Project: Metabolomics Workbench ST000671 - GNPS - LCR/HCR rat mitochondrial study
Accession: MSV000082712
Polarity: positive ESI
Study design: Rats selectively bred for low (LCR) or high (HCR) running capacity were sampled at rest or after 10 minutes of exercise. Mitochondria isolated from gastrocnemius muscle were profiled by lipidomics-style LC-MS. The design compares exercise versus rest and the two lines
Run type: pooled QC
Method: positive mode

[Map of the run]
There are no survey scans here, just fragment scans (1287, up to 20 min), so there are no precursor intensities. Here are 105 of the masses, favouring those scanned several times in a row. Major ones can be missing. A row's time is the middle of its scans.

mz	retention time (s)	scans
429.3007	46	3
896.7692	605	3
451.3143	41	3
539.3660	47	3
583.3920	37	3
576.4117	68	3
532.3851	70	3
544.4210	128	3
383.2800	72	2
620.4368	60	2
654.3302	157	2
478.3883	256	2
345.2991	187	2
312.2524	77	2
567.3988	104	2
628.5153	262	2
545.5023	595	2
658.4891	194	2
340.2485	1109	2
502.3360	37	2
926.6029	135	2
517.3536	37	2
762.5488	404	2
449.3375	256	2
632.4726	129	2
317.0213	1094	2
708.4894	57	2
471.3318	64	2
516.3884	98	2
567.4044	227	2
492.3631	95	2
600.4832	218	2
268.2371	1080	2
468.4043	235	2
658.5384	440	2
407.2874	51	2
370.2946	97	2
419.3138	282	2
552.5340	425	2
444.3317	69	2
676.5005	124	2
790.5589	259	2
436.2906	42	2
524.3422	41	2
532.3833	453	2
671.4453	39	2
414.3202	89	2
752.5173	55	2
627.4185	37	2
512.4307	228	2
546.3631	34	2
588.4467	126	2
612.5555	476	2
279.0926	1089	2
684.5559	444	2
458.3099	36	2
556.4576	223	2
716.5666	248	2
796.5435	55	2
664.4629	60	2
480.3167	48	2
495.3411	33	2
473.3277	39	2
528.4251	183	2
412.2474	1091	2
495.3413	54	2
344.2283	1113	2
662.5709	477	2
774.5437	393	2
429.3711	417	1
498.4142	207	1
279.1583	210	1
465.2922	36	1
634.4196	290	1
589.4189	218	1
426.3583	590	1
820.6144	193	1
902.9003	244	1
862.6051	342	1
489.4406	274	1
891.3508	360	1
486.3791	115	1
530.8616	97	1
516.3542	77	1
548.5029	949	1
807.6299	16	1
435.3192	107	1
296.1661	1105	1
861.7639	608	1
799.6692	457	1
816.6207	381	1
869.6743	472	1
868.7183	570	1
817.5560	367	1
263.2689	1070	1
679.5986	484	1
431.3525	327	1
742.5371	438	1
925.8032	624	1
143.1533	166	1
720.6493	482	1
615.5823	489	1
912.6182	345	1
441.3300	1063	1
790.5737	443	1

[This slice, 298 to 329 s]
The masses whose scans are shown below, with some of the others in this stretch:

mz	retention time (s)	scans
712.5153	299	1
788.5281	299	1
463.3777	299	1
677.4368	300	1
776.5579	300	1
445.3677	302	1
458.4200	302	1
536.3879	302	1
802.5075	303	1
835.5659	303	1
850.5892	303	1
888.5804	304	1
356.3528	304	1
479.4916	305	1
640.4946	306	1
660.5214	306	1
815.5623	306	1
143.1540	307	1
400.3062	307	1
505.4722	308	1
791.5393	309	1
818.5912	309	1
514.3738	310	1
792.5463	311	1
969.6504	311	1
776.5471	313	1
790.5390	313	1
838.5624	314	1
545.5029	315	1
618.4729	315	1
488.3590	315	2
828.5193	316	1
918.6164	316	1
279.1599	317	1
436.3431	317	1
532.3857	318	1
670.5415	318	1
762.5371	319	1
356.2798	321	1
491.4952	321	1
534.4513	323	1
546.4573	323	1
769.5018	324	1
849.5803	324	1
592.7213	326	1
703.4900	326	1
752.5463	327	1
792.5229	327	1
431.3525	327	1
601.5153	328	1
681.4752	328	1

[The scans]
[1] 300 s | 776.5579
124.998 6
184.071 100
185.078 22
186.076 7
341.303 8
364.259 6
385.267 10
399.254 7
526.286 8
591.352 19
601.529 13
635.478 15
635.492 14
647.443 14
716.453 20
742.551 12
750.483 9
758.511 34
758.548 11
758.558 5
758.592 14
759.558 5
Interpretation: Ion formula probably C45H79NO7P+.

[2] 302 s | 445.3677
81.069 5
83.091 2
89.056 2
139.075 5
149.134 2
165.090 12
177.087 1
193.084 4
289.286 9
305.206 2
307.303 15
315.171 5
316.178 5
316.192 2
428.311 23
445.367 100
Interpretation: Ion formula probably C29H49O3+. The call may need more than this one scan.

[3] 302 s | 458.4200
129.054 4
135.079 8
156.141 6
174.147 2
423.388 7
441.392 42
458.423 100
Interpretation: Ion formula probably C27H56NO4+. (p = 0.50).
Possible structures for C27H52O4 [M+NH4]+ (probability): 2-propanoyloxytetracosanoic acid, CCCCCCCCCCCCCCCCCCCCCCC(OC(=O)CC)C(=O)O (0.11) | 2-tridecanoyloxytetradecanoic acid, CCCCCCCCCCCCC(=O)OC(CCCCCCCCCCCC)C(=O)O (0.04) | heptacosanedioic acid, O=C(O)CCCCCCCCCCCCCCCCCCCCCCCCCC(=O)O (0.03) | not listed (0.82)
Annotated peaks: 458.423 = precursor | 441.392 = C27H53O4+ loss of NH3

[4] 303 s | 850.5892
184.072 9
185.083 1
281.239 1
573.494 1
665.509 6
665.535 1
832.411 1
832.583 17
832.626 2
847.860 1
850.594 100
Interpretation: Likely the lipid PC 40:6;O (C48H84NO9P, [M+H]+). (p = 0.76).
Annotated peaks: 850.594 = precursor | 832.583 = C48H83NO8P+ loss of H2O | 665.509 = C36H74O8P+

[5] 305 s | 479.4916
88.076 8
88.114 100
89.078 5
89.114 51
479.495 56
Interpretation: Ion formula probably C31H63N2O+. A better scan would help confirm this.

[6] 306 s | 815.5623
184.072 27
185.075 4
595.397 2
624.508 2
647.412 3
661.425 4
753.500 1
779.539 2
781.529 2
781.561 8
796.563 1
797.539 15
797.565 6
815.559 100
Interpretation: Ion formula probably C44H81NO10P+. What was isolated is the M+1 isotope of that ion.

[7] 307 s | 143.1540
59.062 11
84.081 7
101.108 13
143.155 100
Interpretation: C8H19N2+; most likely C8H18N2 as [M+H]+. No structure assigned.

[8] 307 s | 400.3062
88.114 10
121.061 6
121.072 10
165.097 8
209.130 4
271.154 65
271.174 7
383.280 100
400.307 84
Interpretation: Composition C22H42NO5+; not identified further. (p = 0.96).
Possible structures for C22H38O5 [M+NH4]+ (probability): Triton X-45(n=4), CC(C)(C)CC(C)(C)c1ccc(OCCOCCOCCOCCO)cc1 (0.21) | not listed (0.79)
Annotated peaks: 400.307 = precursor | 383.280 = C22H39O5+ loss of NH3 | 271.154 = C14H23O5+

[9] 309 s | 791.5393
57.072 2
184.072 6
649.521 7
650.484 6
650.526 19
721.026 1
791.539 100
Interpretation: Ion formula probably C45H77NO8P+. What was isolated is the M+1 isotope of that ion. (p = 0.51)

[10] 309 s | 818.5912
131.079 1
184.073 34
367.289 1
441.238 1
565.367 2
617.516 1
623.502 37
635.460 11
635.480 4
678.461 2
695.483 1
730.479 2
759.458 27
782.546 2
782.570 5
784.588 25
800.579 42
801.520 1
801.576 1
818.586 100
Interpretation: Neutral losses: H2O to 800.579, 2 H2O to 782.570. Formula: undetermined. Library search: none.

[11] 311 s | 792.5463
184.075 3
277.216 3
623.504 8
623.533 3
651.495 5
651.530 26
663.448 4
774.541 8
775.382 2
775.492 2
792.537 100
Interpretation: Neutral losses: H2O to 774.541, C2H8NO4P to 651.530. Formula: undetermined. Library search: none.

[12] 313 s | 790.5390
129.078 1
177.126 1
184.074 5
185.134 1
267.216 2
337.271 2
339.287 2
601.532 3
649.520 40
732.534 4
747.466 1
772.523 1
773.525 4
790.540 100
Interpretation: Composition C45H77NO8P+; not identified further. (p = 1.00). Likely class: Glycerophospholipids.
Annotated peaks: 790.540 = precursor | 732.534 = C43H75NO6P+ loss of C2H2O2 | 649.520 = C43H69O4+ | 184.074 = C5H15NO4P+

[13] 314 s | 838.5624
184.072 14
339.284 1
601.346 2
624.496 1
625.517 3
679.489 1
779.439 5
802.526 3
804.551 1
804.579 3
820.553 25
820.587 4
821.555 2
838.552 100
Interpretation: Tentatively the lipid PC 38:6;O2 (C46H80NO10P, [M+H]+). (p = 0.59).
Annotated peaks: 838.552 = precursor | 820.553 = C46H79NO9P+ loss of H2O | 184.072 = C5H15NO4P+

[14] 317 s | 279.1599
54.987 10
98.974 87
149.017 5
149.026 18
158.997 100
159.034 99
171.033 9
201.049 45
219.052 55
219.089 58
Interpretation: Likely calcium adduct ion: CaC10H27N2O4+. (p = 0.73)

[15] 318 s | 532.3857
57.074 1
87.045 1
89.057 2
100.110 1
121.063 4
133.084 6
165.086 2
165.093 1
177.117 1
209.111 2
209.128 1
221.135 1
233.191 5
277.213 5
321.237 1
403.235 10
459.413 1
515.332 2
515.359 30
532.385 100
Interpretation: Neutral losses: NH3 to 515.359. Formula: undetermined. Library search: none.

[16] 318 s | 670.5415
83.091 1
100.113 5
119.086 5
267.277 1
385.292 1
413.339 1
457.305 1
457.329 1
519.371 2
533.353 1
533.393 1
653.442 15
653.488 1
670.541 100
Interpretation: Small ions: 119.086 C9H11+, 100.113 C6H14N+. Formula: undetermined. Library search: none.

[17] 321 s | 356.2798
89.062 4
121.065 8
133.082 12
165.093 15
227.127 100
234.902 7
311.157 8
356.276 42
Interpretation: Ion formula probably C20H38NO4+. A better scan would help confirm this. (p = 0.89).
Annotated peaks: 356.276 = precursor | 227.127 = C12H19O4+ | 121.065 = C8H9O+

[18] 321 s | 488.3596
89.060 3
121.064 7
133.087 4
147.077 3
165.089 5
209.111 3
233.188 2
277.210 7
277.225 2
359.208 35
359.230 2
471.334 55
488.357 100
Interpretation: Tentatively CC(C)(C)CC(C)(C)c1ccc(OCCOCCOCCOCCOCCOCCO)cc1 or a related isomer (C26H46O7, [M+NH4]+). (p = 0.53).
Possible structures for C26H46O7 [M+NH4]+ (probability): CC(C)(C)CC(C)(C)c1ccc(OCCOCCOCCOCCOCCOCCO)cc1 (0.45) | not listed (0.55)
Annotated peaks: 488.357 = precursor | 471.334 = C26H47O7+ loss of NH3 | 359.208 = C18H31O7+ | 121.064 = C8H9O+

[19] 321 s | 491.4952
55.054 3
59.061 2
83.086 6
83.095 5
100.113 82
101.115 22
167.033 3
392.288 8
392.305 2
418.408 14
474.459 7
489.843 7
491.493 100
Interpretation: C32H63N2O+; most likely C32H62N2O as [M+H]+. No structure assigned. A better scan would help confirm this. (p = 0.76).
Possible structures for C32H62N2O [M+H]+ (probability): CCCCCCCCC=CCCCCCCCCCCCCC(=O)NC1CC(C)(C)NC(C)(C)C1 (in silico) (0.11) | not listed (0.89)
Annotated peaks: 491.493 = precursor | 100.113 = C6H14N+ | 83.086 = C6H11+

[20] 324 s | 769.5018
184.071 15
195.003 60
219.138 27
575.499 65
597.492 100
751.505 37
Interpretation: Ion formula probably C40H75NaO10P+. A better scan would help confirm this. (p = 0.78).
Annotated peaks: 575.499 = C35H68NaO4+ | 219.138 = C14H19O2+ | 195.003 = C3H9NaO6P+

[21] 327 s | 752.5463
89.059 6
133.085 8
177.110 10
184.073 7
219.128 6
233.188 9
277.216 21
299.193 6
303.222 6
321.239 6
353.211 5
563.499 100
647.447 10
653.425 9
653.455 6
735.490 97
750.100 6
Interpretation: [M+NH4]+ of PG 33:1, C39H75O10P (rule-based lipid annotation).
Annotated peaks: 653.455 = C37H66O7P+ | 353.211 = C23H29O3+ | 277.216 = C18H29O2+

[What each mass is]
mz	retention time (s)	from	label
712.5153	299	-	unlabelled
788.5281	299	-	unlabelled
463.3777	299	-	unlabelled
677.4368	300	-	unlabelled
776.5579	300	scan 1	tentatively C45H79NO7P+
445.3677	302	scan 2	tentatively C29H49O3+
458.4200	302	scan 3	tentatively C27H56NO4+
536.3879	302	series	probably an ethoxylated polymer, one of a series with steps of C2H4O
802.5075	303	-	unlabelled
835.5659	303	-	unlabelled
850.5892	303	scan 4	likely PC 40:6;O, C48H84NO9P [M+H]+
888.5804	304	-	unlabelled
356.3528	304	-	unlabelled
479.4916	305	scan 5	tentatively C31H63N2O+
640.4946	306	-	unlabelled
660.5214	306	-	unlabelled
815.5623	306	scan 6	perhaps an isotope peak of C44H81NO10P+
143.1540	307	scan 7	probably C8H18N2 [M+H]+
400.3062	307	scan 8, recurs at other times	C22H42NO5+ (perhaps background, or a peak's tail)
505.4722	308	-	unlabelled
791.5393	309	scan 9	perhaps an isotope peak of C45H77NO8P+
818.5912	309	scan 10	unlabelled
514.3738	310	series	probably an ethoxylated polymer, one of a series with steps of C2H4O
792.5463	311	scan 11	unlabelled
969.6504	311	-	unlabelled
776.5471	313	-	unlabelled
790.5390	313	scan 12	C45H77NO8P+
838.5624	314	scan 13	tentatively PC 38:6;O2, C46H80NO10P [M+H]+
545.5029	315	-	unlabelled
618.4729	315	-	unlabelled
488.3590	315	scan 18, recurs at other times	tentatively CC(C)(C)CC(C)(C)c1ccc(OCCOCCOCCOCCOCCOCCO)cc1 or an isomer, C26H46O7 [M+NH4]+, usually a lab contaminant (perhaps background, or a peak's tail)
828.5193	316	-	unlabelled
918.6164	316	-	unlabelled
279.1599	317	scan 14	probably a calcium adduct ion
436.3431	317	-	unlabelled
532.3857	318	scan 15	unlabelled
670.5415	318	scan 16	unlabelled
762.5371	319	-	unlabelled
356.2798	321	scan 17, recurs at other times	tentatively C20H38NO4+ (perhaps background, or a peak's tail)
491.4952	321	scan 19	probably C32H62N2O [M+H]+
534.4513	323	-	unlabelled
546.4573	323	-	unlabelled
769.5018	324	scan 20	tentatively C40H75NaO10P+
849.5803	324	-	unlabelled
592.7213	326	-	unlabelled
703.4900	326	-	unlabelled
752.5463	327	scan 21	PG 33:1 or its isomer BMP, C39H75O10P [M+NH4]+
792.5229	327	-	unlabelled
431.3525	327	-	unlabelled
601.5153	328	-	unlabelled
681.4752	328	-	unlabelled